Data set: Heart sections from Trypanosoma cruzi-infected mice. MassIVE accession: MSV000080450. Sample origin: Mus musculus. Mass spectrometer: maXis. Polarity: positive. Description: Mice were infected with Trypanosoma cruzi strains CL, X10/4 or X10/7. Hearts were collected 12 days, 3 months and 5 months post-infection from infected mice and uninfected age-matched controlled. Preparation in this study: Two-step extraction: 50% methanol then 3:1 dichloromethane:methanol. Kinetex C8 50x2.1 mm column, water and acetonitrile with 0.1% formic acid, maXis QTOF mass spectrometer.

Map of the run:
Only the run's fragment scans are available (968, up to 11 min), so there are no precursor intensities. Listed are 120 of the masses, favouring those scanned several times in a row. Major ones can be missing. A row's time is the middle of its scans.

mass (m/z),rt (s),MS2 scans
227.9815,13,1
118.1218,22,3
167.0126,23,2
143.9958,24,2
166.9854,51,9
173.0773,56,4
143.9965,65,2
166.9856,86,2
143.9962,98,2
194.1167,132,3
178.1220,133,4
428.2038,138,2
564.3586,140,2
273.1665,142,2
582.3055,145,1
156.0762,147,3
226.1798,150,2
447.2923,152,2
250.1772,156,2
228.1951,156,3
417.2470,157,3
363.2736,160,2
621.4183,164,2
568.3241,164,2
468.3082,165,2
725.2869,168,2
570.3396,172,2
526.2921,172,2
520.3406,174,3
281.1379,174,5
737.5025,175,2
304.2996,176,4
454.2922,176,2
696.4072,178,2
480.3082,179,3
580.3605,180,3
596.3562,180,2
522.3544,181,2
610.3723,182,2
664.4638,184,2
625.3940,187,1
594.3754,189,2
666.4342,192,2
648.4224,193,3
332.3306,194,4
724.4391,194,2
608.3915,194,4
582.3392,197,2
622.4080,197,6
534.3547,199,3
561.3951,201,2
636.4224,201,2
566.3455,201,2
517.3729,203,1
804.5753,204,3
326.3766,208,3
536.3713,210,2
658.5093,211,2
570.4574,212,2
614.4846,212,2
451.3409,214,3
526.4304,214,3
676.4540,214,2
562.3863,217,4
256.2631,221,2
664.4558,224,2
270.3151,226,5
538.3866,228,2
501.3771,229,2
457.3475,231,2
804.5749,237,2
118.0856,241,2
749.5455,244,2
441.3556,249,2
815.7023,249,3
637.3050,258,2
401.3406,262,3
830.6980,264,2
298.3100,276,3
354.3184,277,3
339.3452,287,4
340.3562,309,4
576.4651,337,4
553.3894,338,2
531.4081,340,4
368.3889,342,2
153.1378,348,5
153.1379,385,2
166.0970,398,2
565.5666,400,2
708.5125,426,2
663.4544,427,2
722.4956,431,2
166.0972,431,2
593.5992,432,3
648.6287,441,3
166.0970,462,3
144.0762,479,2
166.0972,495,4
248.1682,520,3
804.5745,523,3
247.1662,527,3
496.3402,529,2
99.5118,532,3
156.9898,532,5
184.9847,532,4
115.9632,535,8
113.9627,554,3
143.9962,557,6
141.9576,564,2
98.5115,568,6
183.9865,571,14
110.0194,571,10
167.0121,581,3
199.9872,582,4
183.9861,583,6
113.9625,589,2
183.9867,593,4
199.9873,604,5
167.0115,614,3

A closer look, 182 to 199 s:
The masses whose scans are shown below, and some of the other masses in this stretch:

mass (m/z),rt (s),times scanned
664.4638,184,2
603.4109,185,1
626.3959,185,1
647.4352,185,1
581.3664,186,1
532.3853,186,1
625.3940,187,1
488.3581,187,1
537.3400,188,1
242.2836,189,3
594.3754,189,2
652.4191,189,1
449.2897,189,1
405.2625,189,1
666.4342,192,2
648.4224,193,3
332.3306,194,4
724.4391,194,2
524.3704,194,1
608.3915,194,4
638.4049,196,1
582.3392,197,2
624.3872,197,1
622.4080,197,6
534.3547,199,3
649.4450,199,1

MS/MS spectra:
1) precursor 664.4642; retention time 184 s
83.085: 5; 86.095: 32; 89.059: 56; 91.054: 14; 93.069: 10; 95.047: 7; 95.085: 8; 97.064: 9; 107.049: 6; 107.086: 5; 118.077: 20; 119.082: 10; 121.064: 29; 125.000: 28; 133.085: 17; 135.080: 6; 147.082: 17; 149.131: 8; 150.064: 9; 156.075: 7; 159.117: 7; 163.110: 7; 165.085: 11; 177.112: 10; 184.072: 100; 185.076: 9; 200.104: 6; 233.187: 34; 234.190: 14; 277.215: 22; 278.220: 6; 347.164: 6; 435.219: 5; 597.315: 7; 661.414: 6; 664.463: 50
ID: Small ions: 159.117 C12H15+, 107.086 C8H11+, 95.085 C7H11+, 89.059 C4H9O2+, 86.095 C5H12N+, 83.085 C6H11+. Commonly read as 89.059 (polyethylene glycol unit), though other structures fit. No formula scored well. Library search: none.

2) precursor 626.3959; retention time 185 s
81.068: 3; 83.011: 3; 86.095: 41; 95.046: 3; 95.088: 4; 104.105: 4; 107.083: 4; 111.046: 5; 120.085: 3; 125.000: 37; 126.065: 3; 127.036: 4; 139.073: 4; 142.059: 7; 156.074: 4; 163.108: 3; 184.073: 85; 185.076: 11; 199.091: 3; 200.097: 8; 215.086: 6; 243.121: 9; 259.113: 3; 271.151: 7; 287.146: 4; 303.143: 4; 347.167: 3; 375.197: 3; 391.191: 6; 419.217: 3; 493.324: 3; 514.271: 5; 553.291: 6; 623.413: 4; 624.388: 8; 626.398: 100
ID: A weak lead: PC 22:1;O2, C30H58NO10P, [M+H]+. The selected precursor is its M+2 isotope peak. Confidence 0.65.

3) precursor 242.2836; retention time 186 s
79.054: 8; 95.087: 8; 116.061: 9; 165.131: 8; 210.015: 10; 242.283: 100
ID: Ion formula probably C16H36N+.

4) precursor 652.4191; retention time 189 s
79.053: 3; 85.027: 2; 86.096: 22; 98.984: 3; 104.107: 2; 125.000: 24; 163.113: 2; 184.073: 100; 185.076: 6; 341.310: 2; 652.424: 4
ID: Composition C32H63NO10P+; not identified further. Confidence 0.99. Likely class: Glycerophospholipids.
Annotated peaks: 125.000: C2H6O4P+; 86.096: C5H12N+

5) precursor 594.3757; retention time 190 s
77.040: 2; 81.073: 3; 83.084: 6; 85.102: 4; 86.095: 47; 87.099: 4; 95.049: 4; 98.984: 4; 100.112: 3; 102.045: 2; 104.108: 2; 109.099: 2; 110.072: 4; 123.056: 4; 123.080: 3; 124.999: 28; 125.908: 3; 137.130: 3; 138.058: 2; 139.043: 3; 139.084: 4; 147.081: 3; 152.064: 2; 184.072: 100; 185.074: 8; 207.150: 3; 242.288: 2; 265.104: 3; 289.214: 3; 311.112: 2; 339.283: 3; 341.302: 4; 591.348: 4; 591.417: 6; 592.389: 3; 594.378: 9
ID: Likely the lipid PC 21:1;O (C29H57NO9P, [M]+). Confidence 0.79.
Annotated peaks: 594.378: C29H57NO9P+ (precursor); 341.302: C21H41O3+; 184.072: C5H15NO4P+; 124.999: C2H6O4P+; 86.095: C5H12N+; 85.102: C6H13+; 83.084: C6H11+

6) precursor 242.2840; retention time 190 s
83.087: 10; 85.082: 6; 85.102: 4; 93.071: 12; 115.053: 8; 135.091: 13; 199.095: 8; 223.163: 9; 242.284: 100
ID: Ion formula probably C16H36N+.

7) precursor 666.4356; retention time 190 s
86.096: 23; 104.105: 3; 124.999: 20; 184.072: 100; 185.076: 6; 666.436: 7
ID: A weak lead: PC 25:1;O2, C33H64NO10P, [M+H]+. Confidence 0.69.
Annotated peaks: 666.436: C33H65NO10P+ (precursor); 184.072: C5H15NO4P+; 124.999: C2H6O4P+; 86.096: C5H12N+

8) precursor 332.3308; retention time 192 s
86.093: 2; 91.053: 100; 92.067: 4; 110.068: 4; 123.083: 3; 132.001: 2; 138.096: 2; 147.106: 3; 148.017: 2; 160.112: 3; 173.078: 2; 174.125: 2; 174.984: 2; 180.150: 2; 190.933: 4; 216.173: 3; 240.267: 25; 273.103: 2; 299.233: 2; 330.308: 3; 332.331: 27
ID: [M]+ of C23H42N; probably Benzyl-dimethyl-tetradecylammonium, CCCCCCCCCCCCCC[N+](C)(C)Cc1ccccc1 or a near isomer. This scan alone may not settle the call. Confidence 0.88.
Annotated peaks: 332.331: C23H42N+ (precursor); 240.267: C16H34N+ (loss of C7H8); 91.053: C7H7+

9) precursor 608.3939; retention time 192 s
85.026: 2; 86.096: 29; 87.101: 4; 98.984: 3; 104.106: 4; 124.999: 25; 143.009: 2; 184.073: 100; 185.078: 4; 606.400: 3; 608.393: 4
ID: A weak lead: PC 22:1;O, C30H58NO9P, [M+H]+. Confidence 0.64.
Annotated peaks: 608.393: C30H59NO9P+ (precursor); 124.999: C2H6O4P+; 86.096: C5H12N+

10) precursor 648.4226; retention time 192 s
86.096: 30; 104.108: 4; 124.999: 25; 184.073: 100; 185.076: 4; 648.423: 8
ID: Elutes with scan 7, and the two masses fit one molecule, C33H64NO10P, as [M+H]+ there and [M+H-H2O]+ here. That would make the ion C33H63NO9P+.
Annotated peaks: 648.423: C33H63NO9P+ (precursor); 124.999: C2H6O4P+; 104.108: C5H14NO+; 86.096: C5H12N+

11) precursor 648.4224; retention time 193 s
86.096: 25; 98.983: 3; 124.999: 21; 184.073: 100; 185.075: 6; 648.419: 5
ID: Comes out with scan 7, and the two masses fit one molecule, C33H64NO10P, as [M+H]+ there and [M+H-H2O]+ here. That would make the ion C33H63NO9P+.
Annotated peaks: 648.419: C33H63NO9P+ (precursor); 124.999: C2H6O4P+; 86.096: C5H12N+

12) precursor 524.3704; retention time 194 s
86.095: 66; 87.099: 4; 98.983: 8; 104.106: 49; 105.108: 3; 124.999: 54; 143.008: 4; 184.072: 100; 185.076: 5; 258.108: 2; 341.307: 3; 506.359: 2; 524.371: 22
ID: LPC 18:0, C26H54NO7P, [M+H]+; lysophosphatidylcholine by its class-specific fragments.
Annotated peaks: 524.371: C26H55NO7P+ (precursor); 184.072: C5H15NO4P+; 124.999: C2H6O4P+; 104.106: C5H14NO+; 98.983: H4O4P+; 86.095: C5H12N+

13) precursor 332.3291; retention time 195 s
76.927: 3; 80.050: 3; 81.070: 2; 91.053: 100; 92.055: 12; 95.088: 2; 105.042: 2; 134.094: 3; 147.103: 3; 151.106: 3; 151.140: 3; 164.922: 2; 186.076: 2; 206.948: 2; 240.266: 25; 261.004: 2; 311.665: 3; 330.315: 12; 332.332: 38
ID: [M]+ of C23H42N; probably Benzyl-dimethyl-tetradecylammonium, CCCCCCCCCCCCCC[N+](C)(C)Cc1ccccc1 or a near isomer. Confidence 0.80.
Annotated peaks: 332.332: C23H42N+ (precursor); 240.266: C16H34N+ (loss of C7H8); 91.053: C7H7+

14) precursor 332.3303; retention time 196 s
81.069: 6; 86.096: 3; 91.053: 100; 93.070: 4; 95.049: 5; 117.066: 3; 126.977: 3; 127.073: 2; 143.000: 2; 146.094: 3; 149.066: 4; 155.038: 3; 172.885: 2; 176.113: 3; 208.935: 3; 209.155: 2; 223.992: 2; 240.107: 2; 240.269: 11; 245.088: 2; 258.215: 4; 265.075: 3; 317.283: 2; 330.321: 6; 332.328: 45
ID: [M]+ of C23H42N; a weak lead is Benzyl-dimethyl-tetradecylammonium, CCCCCCCCCCCCCC[N+](C)(C)Cc1ccccc1 or something close to it. Confidence 0.57. Likely class: Benzene and substituted derivatives.
Annotated peaks: 332.328: C23H42N+ (precursor); 240.269: C16H34N+ (loss of C7H8); 91.053: C7H7+; 81.069: C6H9+

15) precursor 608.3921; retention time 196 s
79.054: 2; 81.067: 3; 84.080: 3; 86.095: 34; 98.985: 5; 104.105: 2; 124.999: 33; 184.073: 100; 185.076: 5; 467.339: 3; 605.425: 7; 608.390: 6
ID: A weak lead: PC 22:1;O, C30H58NO9P, [M+H]+. Confidence 0.63.
Annotated peaks: 608.390: C30H59NO9P+ (precursor); 124.999: C2H6O4P+; 98.985: H4O4P+; 86.095: C5H12N+

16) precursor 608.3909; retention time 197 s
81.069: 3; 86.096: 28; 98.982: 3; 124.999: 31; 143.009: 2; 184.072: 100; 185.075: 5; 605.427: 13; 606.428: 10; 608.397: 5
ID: A weak lead: PC 22:1;O, C30H58NO9P, [M+H]+. Confidence 0.63.
Annotated peaks: 184.072: C5H15NO4P+; 124.999: C2H6O4P+; 86.096: C5H12N+

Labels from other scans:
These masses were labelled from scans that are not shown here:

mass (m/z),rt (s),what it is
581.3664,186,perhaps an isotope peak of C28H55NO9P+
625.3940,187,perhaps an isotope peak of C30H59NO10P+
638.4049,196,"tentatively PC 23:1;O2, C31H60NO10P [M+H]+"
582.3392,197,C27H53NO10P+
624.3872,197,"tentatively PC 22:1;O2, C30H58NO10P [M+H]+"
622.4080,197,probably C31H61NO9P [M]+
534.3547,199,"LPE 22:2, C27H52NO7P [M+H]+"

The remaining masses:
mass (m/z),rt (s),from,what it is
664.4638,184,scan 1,not assigned
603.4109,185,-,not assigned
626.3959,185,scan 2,perhaps an isotope peak of C30H59NO10P+
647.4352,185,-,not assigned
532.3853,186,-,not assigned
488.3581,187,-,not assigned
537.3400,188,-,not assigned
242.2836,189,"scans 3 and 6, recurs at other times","tentatively C16H36N+ (perhaps background, or a peak's tail)"
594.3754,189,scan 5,"likely PC 21:1;O, C29H57NO9P [M]+"
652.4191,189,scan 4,C32H63NO10P+
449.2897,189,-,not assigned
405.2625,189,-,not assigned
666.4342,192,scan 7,"tentatively PC 25:1;O2, C33H64NO10P [M+H]+"
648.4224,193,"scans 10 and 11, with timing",probably [M+H-H2O]+ of the molecule that gives 666.4342 (tentatively PC 25:1;O2)
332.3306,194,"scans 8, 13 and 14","likely Benzyl-dimethyl-tetradecylammonium or an isomer, C23H42N [M]+, usually a lab contaminant"
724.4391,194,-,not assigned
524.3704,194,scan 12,"LPC 18:0, C26H54NO7P [M+H]+"
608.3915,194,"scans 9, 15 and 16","tentatively PC 22:1;O, C30H58NO9P [M+H]+"
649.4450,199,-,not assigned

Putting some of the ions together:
- At 192 s, 2 masses probably come from one molecule, tentatively PC 25:1;O2 (C33H64NO10P): 666.4342 [M+H]+ and 648.4224 [M+H-H2O]+.